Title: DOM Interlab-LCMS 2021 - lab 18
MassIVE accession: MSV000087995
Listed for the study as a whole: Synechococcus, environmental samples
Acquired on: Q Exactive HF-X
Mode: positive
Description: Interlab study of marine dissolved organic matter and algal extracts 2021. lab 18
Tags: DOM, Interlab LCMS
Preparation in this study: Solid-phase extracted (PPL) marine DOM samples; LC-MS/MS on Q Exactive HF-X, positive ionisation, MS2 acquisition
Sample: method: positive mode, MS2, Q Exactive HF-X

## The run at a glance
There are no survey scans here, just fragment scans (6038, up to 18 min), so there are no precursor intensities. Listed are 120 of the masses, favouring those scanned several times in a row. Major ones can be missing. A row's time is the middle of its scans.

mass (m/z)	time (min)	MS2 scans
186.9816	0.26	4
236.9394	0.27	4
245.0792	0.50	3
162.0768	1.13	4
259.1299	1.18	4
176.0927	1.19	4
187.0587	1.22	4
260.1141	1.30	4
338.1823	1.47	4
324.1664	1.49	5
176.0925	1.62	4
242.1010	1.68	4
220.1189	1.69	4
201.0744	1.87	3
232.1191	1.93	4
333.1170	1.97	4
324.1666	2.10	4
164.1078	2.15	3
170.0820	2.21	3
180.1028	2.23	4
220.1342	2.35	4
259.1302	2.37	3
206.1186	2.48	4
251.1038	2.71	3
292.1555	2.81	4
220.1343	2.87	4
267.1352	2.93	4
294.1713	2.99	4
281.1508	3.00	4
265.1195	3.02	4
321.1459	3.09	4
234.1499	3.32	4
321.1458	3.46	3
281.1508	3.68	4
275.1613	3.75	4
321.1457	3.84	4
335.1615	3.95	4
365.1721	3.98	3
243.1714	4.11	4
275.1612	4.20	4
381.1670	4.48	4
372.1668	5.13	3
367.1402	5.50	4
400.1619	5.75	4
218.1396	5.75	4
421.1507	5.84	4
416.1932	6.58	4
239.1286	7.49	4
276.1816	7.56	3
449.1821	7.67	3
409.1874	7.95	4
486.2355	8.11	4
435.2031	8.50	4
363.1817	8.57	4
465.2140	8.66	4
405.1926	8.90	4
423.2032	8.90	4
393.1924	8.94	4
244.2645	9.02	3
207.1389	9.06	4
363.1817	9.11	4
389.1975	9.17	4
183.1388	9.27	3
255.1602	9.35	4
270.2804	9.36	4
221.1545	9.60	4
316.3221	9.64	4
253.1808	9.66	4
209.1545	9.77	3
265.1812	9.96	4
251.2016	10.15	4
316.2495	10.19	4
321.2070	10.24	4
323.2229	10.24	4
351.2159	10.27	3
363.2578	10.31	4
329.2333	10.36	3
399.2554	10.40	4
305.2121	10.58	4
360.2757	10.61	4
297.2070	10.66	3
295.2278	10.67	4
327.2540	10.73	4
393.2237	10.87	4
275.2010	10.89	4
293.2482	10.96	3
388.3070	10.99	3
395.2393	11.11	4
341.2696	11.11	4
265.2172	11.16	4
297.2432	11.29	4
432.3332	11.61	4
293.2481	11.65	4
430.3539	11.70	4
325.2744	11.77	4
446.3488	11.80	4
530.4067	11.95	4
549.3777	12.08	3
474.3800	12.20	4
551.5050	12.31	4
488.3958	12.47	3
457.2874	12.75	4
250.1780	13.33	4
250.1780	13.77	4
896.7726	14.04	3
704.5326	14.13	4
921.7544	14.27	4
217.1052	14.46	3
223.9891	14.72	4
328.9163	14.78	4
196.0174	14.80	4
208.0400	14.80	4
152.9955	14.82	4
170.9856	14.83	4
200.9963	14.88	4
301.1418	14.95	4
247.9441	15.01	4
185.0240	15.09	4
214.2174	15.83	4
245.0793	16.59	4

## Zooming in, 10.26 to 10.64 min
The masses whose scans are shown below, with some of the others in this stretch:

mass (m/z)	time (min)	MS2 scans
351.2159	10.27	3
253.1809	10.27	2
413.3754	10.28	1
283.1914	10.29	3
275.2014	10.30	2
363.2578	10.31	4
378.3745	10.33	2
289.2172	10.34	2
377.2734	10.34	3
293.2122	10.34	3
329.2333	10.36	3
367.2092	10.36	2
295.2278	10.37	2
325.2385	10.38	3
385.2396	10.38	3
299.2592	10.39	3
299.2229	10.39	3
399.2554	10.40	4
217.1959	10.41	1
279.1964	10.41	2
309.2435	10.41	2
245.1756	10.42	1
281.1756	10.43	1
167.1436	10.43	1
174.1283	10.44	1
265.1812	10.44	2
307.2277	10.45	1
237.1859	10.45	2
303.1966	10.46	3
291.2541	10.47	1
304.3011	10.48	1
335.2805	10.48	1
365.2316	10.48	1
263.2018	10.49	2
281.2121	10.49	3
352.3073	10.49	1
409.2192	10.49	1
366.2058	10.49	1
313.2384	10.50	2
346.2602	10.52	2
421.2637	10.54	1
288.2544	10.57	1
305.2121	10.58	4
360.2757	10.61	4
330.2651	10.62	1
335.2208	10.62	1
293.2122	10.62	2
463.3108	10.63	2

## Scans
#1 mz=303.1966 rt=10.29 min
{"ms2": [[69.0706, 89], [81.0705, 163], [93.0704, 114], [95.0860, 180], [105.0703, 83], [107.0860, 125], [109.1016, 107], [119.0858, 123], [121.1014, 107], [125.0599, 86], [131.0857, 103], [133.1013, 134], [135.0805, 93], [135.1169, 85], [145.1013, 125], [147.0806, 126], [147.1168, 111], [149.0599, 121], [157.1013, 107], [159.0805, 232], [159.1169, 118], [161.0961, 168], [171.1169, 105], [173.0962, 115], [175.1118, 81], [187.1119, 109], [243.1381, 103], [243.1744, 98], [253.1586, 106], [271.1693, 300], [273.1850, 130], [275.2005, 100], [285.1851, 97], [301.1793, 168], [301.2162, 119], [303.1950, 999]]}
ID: The ion is C19H27O3+. Estimated probability 0.99.
Fragment ions: 303.1950 = C19H27O3+ precursor | 285.1851 = C19H25O2+ loss of H2O | 275.2005 = C18H27O2+ loss of CO | 273.1850 = C18H25O2+ loss of CH2O | 271.1693 = C18H23O2+ loss of CH4O | 253.1586 = C18H21O+ | 243.1744 = C17H23O+ loss of C2H4O2 | 243.1381 = C16H19O2+ loss of C3H8O | 187.1119 = C13H15O+ | 175.1118 = C12H15O+ | 173.0962 = C12H13O+ | 171.1169 = C13H15+ | 161.0961 = C11H13O+ | 159.1169 = C12H15+ | 159.0805 = C11H11O+ | 157.1013 = C12H13+ | 149.0599 = C9H9O2+ | 147.1168 = C11H15+ | 147.0806 = C10H11O+ | 145.1013 = C11H13+ | 135.1169 = C10H15+ | 135.0805 = C9H11O+ | 133.1013 = C10H13+ | 131.0857 = C10H11+ | 125.0599 = C7H9O2+ | 121.1014 = C9H13+ | 119.0858 = C9H11+ | 109.1016 = C8H13+ | 107.0860 = C8H11+ | 105.0703 = C8H9+ | 95.0860 = C7H11+ | 93.0704 = C7H9+ | 81.0705 = C6H9+ | 69.0706 = C5H9+

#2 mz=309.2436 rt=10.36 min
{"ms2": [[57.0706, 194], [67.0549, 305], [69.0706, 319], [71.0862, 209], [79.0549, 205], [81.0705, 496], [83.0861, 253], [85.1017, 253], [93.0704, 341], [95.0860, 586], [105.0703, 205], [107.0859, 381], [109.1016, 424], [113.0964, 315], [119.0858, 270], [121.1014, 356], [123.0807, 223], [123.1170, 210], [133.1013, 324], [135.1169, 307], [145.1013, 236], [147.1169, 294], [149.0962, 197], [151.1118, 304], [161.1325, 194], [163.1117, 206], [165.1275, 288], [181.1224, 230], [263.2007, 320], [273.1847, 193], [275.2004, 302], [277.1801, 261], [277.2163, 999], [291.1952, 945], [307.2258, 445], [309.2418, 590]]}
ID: The ion is C19H33O3+. Estimated probability 1.00. Likely class: Fatty Acyls.
Fragment ions: 309.2418 = C19H33O3+ precursor | 277.2163 = C18H29O2+ loss of CH4O | 275.2004 = C18H27O2+ | 263.2007 = C17H27O2+ loss of C2H6O | 181.1224 = C11H17O2+ | 165.1275 = C11H17O+ | 163.1117 = C11H15O+ | 161.1325 = C12H17+ | 151.1118 = C10H15O+ | 149.0962 = C10H13O+ | 147.1169 = C11H15+ | 145.1013 = C11H13+ | 135.1169 = C10H15+ | 133.1013 = C10H13+ | 123.1170 = C9H15+ | 123.0807 = C8H11O+ | 121.1014 = C9H13+ | 119.0858 = C9H11+ | 113.0964 = C7H13O+ | 109.1016 = C8H13+ | 107.0859 = C8H11+ | 105.0703 = C8H9+ | 95.0860 = C7H11+ | 93.0704 = C7H9+ | 85.1017 = C6H13+ | 83.0861 = C6H11+ | 81.0705 = C6H9+ | 79.0549 = C6H7+ | 71.0862 = C5H11+ | 69.0706 = C5H9+ | 67.0549 = C5H7+ | 57.0706 = C4H9+

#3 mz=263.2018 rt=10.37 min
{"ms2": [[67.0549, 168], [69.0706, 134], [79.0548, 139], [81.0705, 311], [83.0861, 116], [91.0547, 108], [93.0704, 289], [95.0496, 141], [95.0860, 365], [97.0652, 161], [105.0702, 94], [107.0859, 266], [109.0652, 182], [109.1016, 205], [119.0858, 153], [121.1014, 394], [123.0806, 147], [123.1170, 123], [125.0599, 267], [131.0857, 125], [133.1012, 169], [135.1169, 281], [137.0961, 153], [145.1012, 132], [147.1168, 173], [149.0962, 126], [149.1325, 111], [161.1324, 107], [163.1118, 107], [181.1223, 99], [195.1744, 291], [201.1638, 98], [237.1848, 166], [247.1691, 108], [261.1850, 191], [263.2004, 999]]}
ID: The ion is C17H27O2+. Estimated probability 1.00.
Fragment ions: 263.2004 = C17H27O2+ precursor | 247.1691 = C16H23O2+ loss of CH4 | 237.1848 = C15H25O2+ loss of C2H2 | 201.1638 = C15H21+ loss of C2H6O2 | 195.1744 = C13H23O+ loss of C4H4O | 181.1223 = C11H17O2+ loss of C6H10 | 163.1118 = C11H15O+ | 161.1324 = C12H17+ | 149.1325 = C11H17+ | 149.0962 = C10H13O+ | 147.1168 = C11H15+ | 145.1012 = C11H13+ | 137.0961 = C9H13O+ | 135.1169 = C10H15+ | 133.1012 = C10H13+ | 131.0857 = C10H11+ | 125.0599 = C7H9O2+ | 123.1170 = C9H15+ | 123.0806 = C8H11O+ | 121.1014 = C9H13+ | 119.0858 = C9H11+ | 109.1016 = C8H13+ | 109.0652 = C7H9O+ | 107.0859 = C8H11+ | 105.0702 = C8H9+ | 97.0652 = C6H9O+ | 95.0860 = C7H11+ | 95.0496 = C6H7O+ | 93.0704 = C7H9+ | 91.0547 = C7H7+ | 83.0861 = C6H11+ | 81.0705 = C6H9+ | 79.0548 = C6H7+ | 69.0706 = C5H9+ | 67.0549 = C5H7+

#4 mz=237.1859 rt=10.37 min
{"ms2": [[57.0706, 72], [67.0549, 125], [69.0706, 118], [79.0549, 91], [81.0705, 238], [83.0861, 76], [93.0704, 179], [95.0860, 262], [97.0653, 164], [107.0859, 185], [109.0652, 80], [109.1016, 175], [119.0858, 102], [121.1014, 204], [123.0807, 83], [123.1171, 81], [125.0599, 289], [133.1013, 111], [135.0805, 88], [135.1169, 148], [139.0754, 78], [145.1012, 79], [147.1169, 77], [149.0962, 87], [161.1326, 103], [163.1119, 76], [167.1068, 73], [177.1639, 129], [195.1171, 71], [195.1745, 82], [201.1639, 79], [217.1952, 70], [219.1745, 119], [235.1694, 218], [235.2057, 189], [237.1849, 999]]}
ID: The ion is C15H25O2+. Estimated probability 1.00.
Fragment ions: 237.1849 = C15H25O2+ precursor | 219.1745 = C15H23O+ loss of H2O | 201.1639 = C15H21+ loss of 2 H2O | 195.1745 = C13H23O+ loss of C2H2O | 177.1639 = C13H21+ loss of C2H4O2 | 167.1068 = C10H15O2+ loss of C5H10 | 163.1119 = C11H15O+ loss of C4H10O | 161.1326 = C12H17+ loss of C3H8O2 | 149.0962 = C10H13O+ loss of C5H12O | 147.1169 = C11H15+ loss of C4H10O2 | 139.0754 = C8H11O2+ loss of C7H14 | 135.1169 = C10H15+ | 135.0805 = C9H11O+ | 133.1013 = C10H13+ | 125.0599 = C7H9O2+ | 123.1171 = C9H15+ | 123.0807 = C8H11O+ | 121.1014 = C9H13+ | 119.0858 = C9H11+ | 109.1016 = C8H13+ | 109.0652 = C7H9O+ | 107.0859 = C8H11+ | 97.0653 = C6H9O+ | 95.0860 = C7H11+ | 93.0704 = C7H9+ | 83.0861 = C6H11+ | 81.0705 = C6H9+ | 79.0549 = C6H7+ | 69.0706 = C5H9+ | 67.0549 = C5H7+ | 57.0706 = C4H9+

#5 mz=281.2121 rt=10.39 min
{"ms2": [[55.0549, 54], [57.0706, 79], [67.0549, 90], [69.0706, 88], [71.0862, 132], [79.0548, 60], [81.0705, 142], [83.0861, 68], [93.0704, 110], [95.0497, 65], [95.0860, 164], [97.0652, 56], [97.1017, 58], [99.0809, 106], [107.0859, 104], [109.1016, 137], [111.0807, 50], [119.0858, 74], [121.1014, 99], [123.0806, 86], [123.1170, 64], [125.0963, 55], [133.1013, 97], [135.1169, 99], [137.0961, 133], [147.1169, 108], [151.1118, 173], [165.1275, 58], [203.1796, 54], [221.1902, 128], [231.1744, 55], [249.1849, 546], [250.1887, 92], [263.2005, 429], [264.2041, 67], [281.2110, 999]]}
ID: The ion is C17H29O3+. Estimated probability 1.00.
Fragment ions: 281.2110 = C17H29O3+ precursor | 263.2005 = C17H27O2+ loss of H2O | 249.1849 = C16H25O2+ loss of CH4O | 231.1744 = C16H23O+ | 221.1902 = C15H25O+ loss of C2H4O2 | 203.1796 = C15H23+ loss of C2H6O3 | 165.1275 = C11H17O+ | 151.1118 = C10H15O+ | 147.1169 = C11H15+ | 137.0961 = C9H13O+ | 135.1169 = C10H15+ | 133.1013 = C10H13+ | 125.0963 = C8H13O+ | 123.1170 = C9H15+ | 123.0806 = C8H11O+ | 121.1014 = C9H13+ | 119.0858 = C9H11+ | 111.0807 = C7H11O+ | 109.1016 = C8H13+ | 107.0859 = C8H11+ | 99.0809 = C6H11O+ | 97.1017 = C7H13+ | 97.0652 = C6H9O+ | 95.0860 = C7H11+ | 95.0497 = C6H7O+ | 93.0704 = C7H9+ | 83.0861 = C6H11+ | 81.0705 = C6H9+ | 79.0548 = C6H7+ | 71.0862 = C5H11+ | 69.0706 = C5H9+ | 67.0549 = C5H7+ | 57.0706 = C4H9+ | 55.0549 = C4H7+

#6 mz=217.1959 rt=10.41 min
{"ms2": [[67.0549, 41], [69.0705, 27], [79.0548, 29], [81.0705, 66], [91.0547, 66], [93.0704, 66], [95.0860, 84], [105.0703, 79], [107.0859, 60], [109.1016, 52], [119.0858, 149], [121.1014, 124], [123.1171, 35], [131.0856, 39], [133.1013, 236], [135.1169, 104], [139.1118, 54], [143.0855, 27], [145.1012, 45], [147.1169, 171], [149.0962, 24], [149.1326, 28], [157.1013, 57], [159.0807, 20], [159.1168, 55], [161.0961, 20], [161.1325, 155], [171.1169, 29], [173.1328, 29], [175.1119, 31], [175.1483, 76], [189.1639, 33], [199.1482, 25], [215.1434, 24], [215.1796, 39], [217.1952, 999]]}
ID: The ion is C16H25+. Estimated probability 1.00.
Fragment ions: 217.1952 = C16H25+ precursor | 189.1639 = C14H21+ loss of C2H4 | 175.1483 = C13H19+ loss of C3H6 | 173.1328 = C13H17+ loss of C3H8 | 161.1325 = C12H17+ loss of C4H8 | 159.1168 = C12H15+ loss of C4H10 | 149.1326 = C11H17+ loss of C5H8 | 147.1169 = C11H15+ loss of C5H10 | 145.1012 = C11H13+ loss of C5H12 | 135.1169 = C10H15+ loss of C6H10 | 133.1013 = C10H13+ loss of C6H12 | 131.0856 = C10H11+ loss of C6H14 | 123.1171 = C9H15+ loss of C7H10 | 121.1014 = C9H13+ loss of C7H12 | 119.0858 = C9H11+ loss of C7H14 | 109.1016 = C8H13+ | 107.0859 = C8H11+ | 105.0703 = C8H9+ | 95.0860 = C7H11+ | 93.0704 = C7H9+ | 91.0547 = C7H7+ | 81.0705 = C6H9+ | 79.0548 = C6H7+ | 69.0705 = C5H9+ | 67.0549 = C5H7+

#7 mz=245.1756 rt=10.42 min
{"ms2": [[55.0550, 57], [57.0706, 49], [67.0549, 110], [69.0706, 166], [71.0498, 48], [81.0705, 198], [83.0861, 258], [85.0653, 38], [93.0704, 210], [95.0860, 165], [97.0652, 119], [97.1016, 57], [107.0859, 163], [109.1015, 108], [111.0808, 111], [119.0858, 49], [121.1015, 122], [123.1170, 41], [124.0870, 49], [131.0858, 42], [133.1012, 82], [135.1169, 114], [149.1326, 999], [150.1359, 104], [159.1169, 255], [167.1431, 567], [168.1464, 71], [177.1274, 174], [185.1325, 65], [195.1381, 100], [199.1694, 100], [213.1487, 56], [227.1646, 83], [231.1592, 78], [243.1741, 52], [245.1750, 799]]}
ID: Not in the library, but it fragments like Dodecanedioic acid (O=C(O)CCCCCCCCCCC(=O)O) offset by +14.0157 = +CH2. So [M+H]+ of C13H24O4. Reads as one more CH2 (methylated form or homolog).
Fragment ions: 245.1750 = C13H25O4+ precursor | 231.1592 = C12H23O4+ loss of CH2 | 227.1646 = C13H23O3+ loss of H2O | 213.1487 = C12H21O3+ loss of CH4O | 199.1694 = C12H23O2+ loss of CH2O2 | 195.1381 = C12H19O2+ | 177.1274 = C12H17O+ | 167.1431 = C11H19O+ loss of C2H6O3 | 159.1169 = C12H15+ | 149.1326 = C11H17+ | 135.1169 = C10H15+ | 133.1012 = C10H13+ | 131.0858 = C10H11+ | 123.1170 = C9H15+ | 121.1015 = C9H13+ | 111.0808 = C7H11O+ | 109.1015 = C8H13+ | 107.0859 = C8H11+ | 97.1016 = C7H13+ | 97.0652 = C6H9O+ | 95.0860 = C7H11+ | 93.0704 = C7H9+ | 85.0653 = C5H9O+ | 83.0861 = C6H11+ | 81.0705 = C6H9+ | 71.0498 = C4H7O+ | 69.0706 = C5H9+ | 67.0549 = C5H7+ | 57.0706 = C4H9+ | 55.0550 = C4H7+

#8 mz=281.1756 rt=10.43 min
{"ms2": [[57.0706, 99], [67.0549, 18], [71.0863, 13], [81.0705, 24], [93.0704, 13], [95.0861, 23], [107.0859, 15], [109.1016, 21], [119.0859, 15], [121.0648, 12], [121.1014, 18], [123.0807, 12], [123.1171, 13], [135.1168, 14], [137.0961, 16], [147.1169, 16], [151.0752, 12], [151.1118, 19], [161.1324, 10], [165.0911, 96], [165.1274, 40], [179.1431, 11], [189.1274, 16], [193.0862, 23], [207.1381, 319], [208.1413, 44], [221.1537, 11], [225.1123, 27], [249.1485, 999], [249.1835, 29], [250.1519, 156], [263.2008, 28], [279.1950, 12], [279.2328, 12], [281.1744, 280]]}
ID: The ion is C16H25O4+. Estimated probability 1.00.
Fragment ions: 281.1744 = C16H25O4+ precursor | 249.1485 = C15H21O3+ loss of CH4O | 207.1381 = C13H19O2+ loss of C3H6O2 | 165.1274 = C11H17O+ | 165.0911 = C10H13O2+ | 57.0706 = C4H9+

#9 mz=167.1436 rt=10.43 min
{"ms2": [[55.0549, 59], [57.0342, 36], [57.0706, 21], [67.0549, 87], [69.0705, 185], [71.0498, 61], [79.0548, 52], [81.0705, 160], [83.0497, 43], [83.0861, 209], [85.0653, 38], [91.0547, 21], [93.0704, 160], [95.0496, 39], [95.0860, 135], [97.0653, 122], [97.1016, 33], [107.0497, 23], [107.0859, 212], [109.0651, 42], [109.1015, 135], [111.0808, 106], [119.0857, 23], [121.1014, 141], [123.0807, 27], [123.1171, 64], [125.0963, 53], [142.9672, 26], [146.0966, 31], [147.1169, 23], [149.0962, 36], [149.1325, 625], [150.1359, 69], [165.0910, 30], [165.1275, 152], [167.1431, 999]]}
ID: The ion is C11H19O+. Estimated probability 1.00.
Fragment ions: 167.1431 = C11H19O+ precursor | 149.1325 = C11H17+ loss of H2O | 125.0963 = C8H13O+ loss of C3H6 | 123.1171 = C9H15+ loss of C2H4O | 123.0807 = C8H11O+ loss of C3H8 | 121.1014 = C9H13+ loss of C2H6O | 111.0808 = C7H11O+ loss of C4H8 | 109.1015 = C8H13+ loss of C3H6O | 109.0651 = C7H9O+ loss of C4H10 | 107.0859 = C8H11+ loss of C3H8O | 97.1016 = C7H13+ loss of C4H6O | 97.0653 = C6H9O+ loss of C5H10 | 95.0860 = C7H11+ loss of C4H8O | 95.0496 = C6H7O+ loss of C5H12 | 93.0704 = C7H9+ loss of C4H10O | 85.0653 = C5H9O+ loss of C6H10 | 83.0861 = C6H11+ loss of C5H8O | 83.0497 = C5H7O+ loss of C6H12 | 81.0705 = C6H9+ loss of C5H10O | 79.0548 = C6H7+ loss of C5H12O | 71.0498 = C4H7O+ loss of C7H12 | 69.0705 = C5H9+ loss of C6H10O | 67.0549 = C5H7+ | 57.0342 = C3H5O+ | 55.0549 = C4H7+

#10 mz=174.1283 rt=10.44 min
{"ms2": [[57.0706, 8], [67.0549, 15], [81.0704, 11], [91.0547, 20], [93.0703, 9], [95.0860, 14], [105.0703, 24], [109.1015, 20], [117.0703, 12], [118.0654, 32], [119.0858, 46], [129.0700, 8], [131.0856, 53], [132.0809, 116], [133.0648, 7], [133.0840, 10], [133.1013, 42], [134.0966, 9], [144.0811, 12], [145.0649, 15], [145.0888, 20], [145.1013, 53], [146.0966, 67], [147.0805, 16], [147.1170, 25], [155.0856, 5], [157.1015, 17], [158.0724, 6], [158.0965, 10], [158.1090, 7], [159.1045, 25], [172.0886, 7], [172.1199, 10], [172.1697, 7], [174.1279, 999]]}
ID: The ion is C12H16N+. Estimated probability 0.99.
Fragment ions: 174.1279 = C12H16N+ precursor | 159.1045 = C11H13N+• | 158.0965 = C11H12N+ loss of CH4 | 157.1015 = C12H13+ loss of NH3 | 147.1170 = C11H15+ loss of HCN | 146.0966 = C10H12N+ loss of C2H4 | 145.1013 = C11H13+ loss of CH3N | 145.0888 = C10H11N+• | 144.0811 = C10H10N+ loss of C2H6 | 134.0966 = C9H12N+ loss of C3H4 | 133.1013 = C10H13+ loss of C2H3N | 132.0809 = C9H10N+ loss of C3H6 | 131.0856 = C10H11+ loss of C2H5N | 129.0700 = C10H9+ loss of C2H7N | 119.0858 = C9H11+ loss of C3H5N | 118.0654 = C8H8N+ loss of C4H8 | 117.0703 = C9H9+ loss of C3H7N | 109.1015 = C8H13+ loss of C4H3N | 105.0703 = C8H9+ loss of C4H7N | 95.0860 = C7H11+ loss of C5H5N | 93.0703 = C7H9+ loss of C5H7N | 91.0547 = C7H7+ loss of C5H9N | 81.0704 = C6H9+ loss of C6H7N | 67.0549 = C5H7+ | 57.0706 = C4H9+

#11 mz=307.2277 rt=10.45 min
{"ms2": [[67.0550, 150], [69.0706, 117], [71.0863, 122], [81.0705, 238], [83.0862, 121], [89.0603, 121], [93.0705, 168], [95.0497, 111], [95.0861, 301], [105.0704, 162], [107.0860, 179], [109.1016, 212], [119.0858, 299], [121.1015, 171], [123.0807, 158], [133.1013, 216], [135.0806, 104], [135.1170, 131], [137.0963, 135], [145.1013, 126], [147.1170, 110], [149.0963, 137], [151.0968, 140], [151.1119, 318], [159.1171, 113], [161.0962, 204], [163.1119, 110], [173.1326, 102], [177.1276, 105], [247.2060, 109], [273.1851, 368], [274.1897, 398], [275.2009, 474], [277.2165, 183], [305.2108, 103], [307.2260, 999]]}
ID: The ion is C19H31O3+. Estimated probability 1.00.
Fragment ions: 307.2260 = C19H31O3+ precursor | 277.2165 = C18H29O2+ loss of CH2O | 275.2009 = C18H27O2+ loss of CH4O | 273.1851 = C18H25O2+ | 247.2060 = C17H27O+ loss of C2H4O2 | 177.1276 = C12H17O+ | 173.1326 = C13H17+ | 163.1119 = C11H15O+ | 161.0962 = C11H13O+ | 159.1171 = C12H15+ | 151.1119 = C10H15O+ | 149.0963 = C10H13O+ | 147.1170 = C11H15+ | 145.1013 = C11H13+ | 137.0963 = C9H13O+ | 135.1170 = C10H15+ | 135.0806 = C9H11O+ | 133.1013 = C10H13+ | 123.0807 = C8H11O+ | 121.1015 = C9H13+ | 119.0858 = C9H11+ | 109.1016 = C8H13+ | 107.0860 = C8H11+ | 105.0704 = C8H9+ | 95.0861 = C7H11+ | 95.0497 = C6H7O+ | 93.0705 = C7H9+ | 83.0862 = C6H11+ | 81.0705 = C6H9+ | 71.0863 = C5H11+ | 69.0706 = C5H9+ | 67.0550 = C5H7+

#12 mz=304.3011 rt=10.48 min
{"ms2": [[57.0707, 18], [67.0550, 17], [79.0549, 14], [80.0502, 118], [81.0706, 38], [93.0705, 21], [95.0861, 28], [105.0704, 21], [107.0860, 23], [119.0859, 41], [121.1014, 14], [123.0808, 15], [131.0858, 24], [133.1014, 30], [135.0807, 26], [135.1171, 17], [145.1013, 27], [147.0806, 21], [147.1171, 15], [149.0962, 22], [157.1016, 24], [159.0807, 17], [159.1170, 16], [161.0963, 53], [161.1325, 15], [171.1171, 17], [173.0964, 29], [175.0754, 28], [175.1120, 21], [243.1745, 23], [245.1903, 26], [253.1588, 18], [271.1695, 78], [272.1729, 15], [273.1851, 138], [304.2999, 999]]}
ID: The ion is C21H38N+. This scan alone may not settle the call.

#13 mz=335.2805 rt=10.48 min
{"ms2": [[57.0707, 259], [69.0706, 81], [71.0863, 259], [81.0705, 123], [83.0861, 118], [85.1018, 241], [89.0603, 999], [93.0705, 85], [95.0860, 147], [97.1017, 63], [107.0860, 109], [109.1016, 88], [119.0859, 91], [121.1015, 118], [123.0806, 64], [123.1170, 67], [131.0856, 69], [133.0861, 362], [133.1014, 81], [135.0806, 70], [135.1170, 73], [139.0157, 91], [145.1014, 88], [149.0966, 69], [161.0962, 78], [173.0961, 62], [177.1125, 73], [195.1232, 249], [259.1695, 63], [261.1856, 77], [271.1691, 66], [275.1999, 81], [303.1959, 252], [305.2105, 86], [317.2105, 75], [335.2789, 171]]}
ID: Likely formula C18H38O5 ([M+H]+, ion C18H39O5+). Estimated probability 0.91. Likely class: Organooxygen compounds. This scan alone may not settle the call.
Candidates for C18H38O5 [M+H]+, with the chance of each: 0.15 2-[2-[2-(2-decoxyethoxy)ethoxy]ethoxy]ethanol, CCCCCCCCCCOCCOCCOCCOCCO | 0.85 other
Fragment ions: 335.2789 = C18H39O5+ precursor | 195.1232 = C8H19O5+ | 149.0966 = C10H13O+ | 145.1014 = C11H13+ | 135.1170 = C10H15+ | 135.0806 = C9H11O+ | 133.1014 = C10H13+ | 131.0856 = C10H11+ | 123.1170 = C9H15+ | 123.0806 = C8H11O+ | 121.1015 = C9H13+ | 119.0859 = C9H11+ | 109.1016 = C8H13+ | 107.0860 = C8H11+ | 97.1017 = C7H13+ | 95.0860 = C7H11+ | 93.0705 = C7H9+ | 85.1018 = C6H13+ | 83.0861 = C6H11+ | 81.0705 = C6H9+ | 71.0863 = C5H11+ | 69.0706 = C5H9+ | 57.0707 = C4H9+

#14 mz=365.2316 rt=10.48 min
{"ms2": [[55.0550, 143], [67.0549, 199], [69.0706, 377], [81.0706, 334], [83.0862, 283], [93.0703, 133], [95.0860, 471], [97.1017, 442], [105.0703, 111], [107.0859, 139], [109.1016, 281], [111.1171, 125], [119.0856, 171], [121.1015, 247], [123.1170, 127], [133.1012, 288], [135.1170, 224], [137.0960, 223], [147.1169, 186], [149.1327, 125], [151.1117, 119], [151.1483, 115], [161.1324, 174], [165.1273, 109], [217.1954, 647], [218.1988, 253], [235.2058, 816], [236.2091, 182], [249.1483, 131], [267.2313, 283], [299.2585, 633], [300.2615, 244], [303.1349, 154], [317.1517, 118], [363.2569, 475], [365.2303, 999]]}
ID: Likely formula C19H34O5 ([M+Na]+, ion C19H34NaO5+). This ion alone may not settle the call. Estimated probability 0.72.
Fragment ions: 365.2303 = C19H34NaO5+ precursor | 235.2058 = C16H27O+ | 217.1954 = C16H25+ | 165.1273 = C11H17O+ | 161.1324 = C12H17+ | 151.1483 = C11H19+ | 151.1117 = C10H15O+ | 149.1327 = C11H17+ | 147.1169 = C11H15+ | 137.0960 = C9H13O+ | 135.1170 = C10H15+ | 133.1012 = C10H13+ | 123.1170 = C9H15+ | 121.1015 = C9H13+ | 119.0856 = C9H11+ | 111.1171 = C8H15+ | 109.1016 = C8H13+ | 107.0859 = C8H11+ | 105.0703 = C8H9+ | 97.1017 = C7H13+ | 95.0860 = C7H11+ | 93.0703 = C7H9+ | 83.0862 = C6H11+ | 81.0706 = C6H9+ | 69.0706 = C5H9+ | 67.0549 = C5H7+ | 55.0550 = C4H7+

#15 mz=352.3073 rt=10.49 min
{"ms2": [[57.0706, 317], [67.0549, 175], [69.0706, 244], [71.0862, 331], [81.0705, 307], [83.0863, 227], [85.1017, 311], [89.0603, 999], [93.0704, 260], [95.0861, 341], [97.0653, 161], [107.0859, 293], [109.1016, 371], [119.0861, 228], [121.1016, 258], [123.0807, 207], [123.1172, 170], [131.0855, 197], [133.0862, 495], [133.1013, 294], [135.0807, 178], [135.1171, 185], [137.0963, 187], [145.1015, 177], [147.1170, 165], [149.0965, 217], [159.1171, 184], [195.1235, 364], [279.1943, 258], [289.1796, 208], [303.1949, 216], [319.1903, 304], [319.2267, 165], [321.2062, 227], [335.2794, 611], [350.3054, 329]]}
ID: Comes out with scan 13, and together they fit one molecule, C18H38O5, as [M+H]+ there and [M+NH4]+ here. That would make the ion C18H42NO5+.
Candidates for C18H38O5 [M+NH4]+, with the chance of each: 0.19 2-[2-[2-(2-decoxyethoxy)ethoxy]ethoxy]ethanol, CCCCCCCCCCOCCOCCOCCOCCO | 0.81 other
Fragment ions: 335.2794 = C18H39O5+ loss of NH3 | 195.1235 = C8H19O5+ | 159.1171 = C12H15+ | 149.0965 = C10H13O+ | 147.1170 = C11H15+ | 145.1015 = C11H13+ | 137.0963 = C9H13O+ | 135.1171 = C10H15+ | 135.0807 = C9H11O+ | 133.1013 = C10H13+ | 131.0855 = C10H11+ | 123.1172 = C9H15+ | 123.0807 = C8H11O+ | 121.1016 = C9H13+ | 119.0861 = C9H11+ | 109.1016 = C8H13+ | 107.0859 = C8H11+ | 97.0653 = C6H9O+ | 95.0861 = C7H11+ | 93.0704 = C7H9+ | 85.1017 = C6H13+ | 83.0863 = C6H11+ | 81.0705 = C6H9+ | 71.0862 = C5H11+ | 69.0706 = C5H9+ | 67.0549 = C5H7+ | 57.0706 = C4H9+

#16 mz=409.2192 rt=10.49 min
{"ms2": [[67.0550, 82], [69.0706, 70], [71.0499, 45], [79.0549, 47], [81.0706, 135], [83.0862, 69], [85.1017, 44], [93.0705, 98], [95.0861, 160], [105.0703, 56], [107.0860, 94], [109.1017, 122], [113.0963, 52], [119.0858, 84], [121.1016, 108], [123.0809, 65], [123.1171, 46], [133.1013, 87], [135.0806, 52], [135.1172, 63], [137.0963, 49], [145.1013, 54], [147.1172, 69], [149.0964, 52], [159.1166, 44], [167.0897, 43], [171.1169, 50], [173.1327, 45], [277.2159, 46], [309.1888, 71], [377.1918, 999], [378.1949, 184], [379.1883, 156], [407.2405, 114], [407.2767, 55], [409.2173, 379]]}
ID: Tentative formulas, best first: C17H33N2O9+, score 0.12. Mass differences fit CH4O to 377.1918. Low-mass fragments fit 171.1169 C13H15+, 147.1172 C11H15+, 145.1013 C11H13+, 135.1172 C10H15+, 133.1013 C10H13+, 121.1016 C9H13+, 119.0858 C9H11+, 109.1017 C8H13+, 107.0860 C8H11+, 105.0703 C8H9+, 95.0861 C7H11+, 93.0705 C7H9+, 83.0862 C6H11+, 81.0706 C6H9+, 69.0706 C5H9+, 67.0550 C5H7+.

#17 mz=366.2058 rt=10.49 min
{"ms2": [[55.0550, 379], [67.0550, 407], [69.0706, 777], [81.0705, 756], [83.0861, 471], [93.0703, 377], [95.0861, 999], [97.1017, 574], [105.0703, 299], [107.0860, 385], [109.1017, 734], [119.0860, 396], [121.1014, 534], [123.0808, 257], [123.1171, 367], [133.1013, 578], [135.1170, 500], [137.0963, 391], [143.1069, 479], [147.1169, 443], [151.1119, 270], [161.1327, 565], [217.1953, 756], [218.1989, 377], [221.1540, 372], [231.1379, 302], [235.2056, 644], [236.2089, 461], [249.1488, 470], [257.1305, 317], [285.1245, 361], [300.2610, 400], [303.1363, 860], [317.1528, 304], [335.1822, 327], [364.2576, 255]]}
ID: Low-mass fragments fit 161.1327 C12H17+, 147.1169 C11H15+, 135.1170 C10H15+, 133.1013 C10H13+, 123.1171 C9H15+, 121.1014 C9H13+, 119.0860 C9H11+, 109.1017 C8H13+, 107.0860 C8H11+, 105.0703 C8H9+, 97.1017 C7H13+, 95.0861 C7H11+, 93.0703 C7H9+, 83.0861 C6H11+, 81.0705 C6H9+, 69.0706 C5H9+, 67.0550 C5H7+, 55.0550 C4H7+.

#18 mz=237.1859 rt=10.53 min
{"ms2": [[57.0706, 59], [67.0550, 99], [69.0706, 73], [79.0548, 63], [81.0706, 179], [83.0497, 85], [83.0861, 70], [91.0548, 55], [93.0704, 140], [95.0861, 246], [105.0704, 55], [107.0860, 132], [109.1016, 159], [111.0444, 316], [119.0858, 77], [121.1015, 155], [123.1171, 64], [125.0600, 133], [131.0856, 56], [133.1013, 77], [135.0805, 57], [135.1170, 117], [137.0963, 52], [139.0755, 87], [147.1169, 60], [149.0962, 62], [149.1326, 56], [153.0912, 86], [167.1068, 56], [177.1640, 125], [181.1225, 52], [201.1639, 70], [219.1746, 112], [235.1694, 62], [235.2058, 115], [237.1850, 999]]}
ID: The ion is C15H25O2+. Estimated probability 1.00.
Fragment ions: 237.1850 = C15H25O2+ precursor | 219.1746 = C15H23O+ loss of H2O | 201.1639 = C15H21+ loss of 2 H2O | 181.1225 = C11H17O2+ loss of C4H8 | 177.1640 = C13H21+ loss of C2H4O2 | 167.1068 = C10H15O2+ loss of C5H10 | 153.0912 = C9H13O2+ loss of C6H12 | 149.1326 = C11H17+ loss of C4H8O2 | 149.0962 = C10H13O+ loss of C5H12O | 147.1169 = C11H15+ loss of C4H10O2 | 139.0755 = C8H11O2+ loss of C7H14 | 137.0963 = C9H13O+ | 135.1170 = C10H15+ | 135.0805 = C9H11O+ | 133.1013 = C10H13+ | 125.0600 = C7H9O2+ | 123.1171 = C9H15+ | 121.1015 = C9H13+ | 119.0858 = C9H11+ | 111.0444 = C6H7O2+ | 109.1016 = C8H13+ | 107.0860 = C8H11+ | 105.0704 = C8H9+ | 95.0861 = C7H11+ | 93.0704 = C7H9+ | 91.0548 = C7H7+ | 83.0861 = C6H11+ | 83.0497 = C5H7O+ | 81.0706 = C6H9+ | 79.0548 = C6H7+ | 69.0706 = C5H9+ | 67.0550 = C5H7+ | 57.0706 = C4H9+

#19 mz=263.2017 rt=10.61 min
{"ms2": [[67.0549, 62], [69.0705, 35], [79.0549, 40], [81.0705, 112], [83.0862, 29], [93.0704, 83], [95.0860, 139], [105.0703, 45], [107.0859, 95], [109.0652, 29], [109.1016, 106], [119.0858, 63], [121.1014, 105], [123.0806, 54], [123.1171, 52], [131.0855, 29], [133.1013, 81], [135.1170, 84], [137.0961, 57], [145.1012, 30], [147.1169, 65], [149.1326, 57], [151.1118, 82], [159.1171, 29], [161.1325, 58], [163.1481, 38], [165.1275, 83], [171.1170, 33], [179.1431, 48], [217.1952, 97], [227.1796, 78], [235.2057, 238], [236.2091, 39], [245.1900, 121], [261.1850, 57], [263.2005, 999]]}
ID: The ion is C17H27O2+. Estimated probability 1.00.
Fragment ions: 263.2005 = C17H27O2+ precursor | 245.1900 = C17H25O+ loss of H2O | 235.2057 = C16H27O+ loss of CO | 227.1796 = C17H23+ loss of 2 H2O | 217.1952 = C16H25+ loss of CH2O2 | 179.1431 = C12H19O+ loss of C5H8O | 165.1275 = C11H17O+ loss of C6H10O | 163.1481 = C12H19+ | 161.1325 = C12H17+ | 159.1171 = C12H15+ | 151.1118 = C10H15O+ | 149.1326 = C11H17+ | 147.1169 = C11H15+ | 145.1012 = C11H13+ | 137.0961 = C9H13O+ | 135.1170 = C10H15+ | 133.1013 = C10H13+ | 131.0855 = C10H11+ | 123.1171 = C9H15+ | 123.0806 = C8H11O+ | 121.1014 = C9H13+ | 119.0858 = C9H11+ | 109.1016 = C8H13+ | 109.0652 = C7H9O+ | 107.0859 = C8H11+ | 105.0703 = C8H9+ | 95.0860 = C7H11+ | 93.0704 = C7H9+ | 83.0862 = C6H11+ | 81.0705 = C6H9+ | 79.0549 = C6H7+ | 69.0705 = C5H9+ | 67.0549 = C5H7+

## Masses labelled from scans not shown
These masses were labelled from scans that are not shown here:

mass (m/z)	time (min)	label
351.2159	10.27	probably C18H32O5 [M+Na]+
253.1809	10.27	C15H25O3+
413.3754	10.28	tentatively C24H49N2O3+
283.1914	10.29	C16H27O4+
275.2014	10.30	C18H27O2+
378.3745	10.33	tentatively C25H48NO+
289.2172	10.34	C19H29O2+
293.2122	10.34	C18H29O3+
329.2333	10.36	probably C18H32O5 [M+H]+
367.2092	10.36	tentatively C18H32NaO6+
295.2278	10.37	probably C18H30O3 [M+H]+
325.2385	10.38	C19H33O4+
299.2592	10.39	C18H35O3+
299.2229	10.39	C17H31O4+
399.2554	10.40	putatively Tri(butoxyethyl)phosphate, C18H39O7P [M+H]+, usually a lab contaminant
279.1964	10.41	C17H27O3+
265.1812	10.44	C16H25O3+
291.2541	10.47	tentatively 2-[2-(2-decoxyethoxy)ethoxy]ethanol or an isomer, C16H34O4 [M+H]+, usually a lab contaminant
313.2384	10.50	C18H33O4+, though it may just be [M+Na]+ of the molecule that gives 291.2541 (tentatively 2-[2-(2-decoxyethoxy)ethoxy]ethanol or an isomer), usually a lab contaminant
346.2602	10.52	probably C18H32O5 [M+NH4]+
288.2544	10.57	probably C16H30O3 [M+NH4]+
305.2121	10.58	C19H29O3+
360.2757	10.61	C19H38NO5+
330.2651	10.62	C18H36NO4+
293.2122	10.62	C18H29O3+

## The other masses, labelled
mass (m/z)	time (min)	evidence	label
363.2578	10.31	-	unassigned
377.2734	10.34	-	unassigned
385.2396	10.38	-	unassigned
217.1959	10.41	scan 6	C16H25+
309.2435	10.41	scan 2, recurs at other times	C19H33O3+ (perhaps background, or a peak's tail)
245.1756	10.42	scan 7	probably C13H24O4 [M+H]+
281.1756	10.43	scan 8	C16H25O4+
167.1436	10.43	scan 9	C11H19O+
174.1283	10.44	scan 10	C12H16N+
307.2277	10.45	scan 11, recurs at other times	C19H31O3+ (perhaps background, or a peak's tail)
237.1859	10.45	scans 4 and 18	C15H25O2+
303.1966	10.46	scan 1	C19H27O3+
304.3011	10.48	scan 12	probably C21H38N+
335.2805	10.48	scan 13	probably C18H38O5 [M+H]+
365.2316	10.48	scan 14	probably C19H34O5 [M+Na]+
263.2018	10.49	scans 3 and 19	C17H27O2+
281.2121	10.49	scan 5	C17H29O3+
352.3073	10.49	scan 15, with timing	probably [M+NH4]+ of the molecule that gives 335.2805 (C18H38O5)
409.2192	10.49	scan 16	unassigned
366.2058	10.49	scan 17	unassigned
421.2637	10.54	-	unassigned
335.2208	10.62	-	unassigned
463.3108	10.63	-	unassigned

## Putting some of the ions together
- At 10.48 min, 2 masses probably come from one molecule, C18H38O5: 335.2805 [M+H]+ and 352.3073 [M+NH4]+.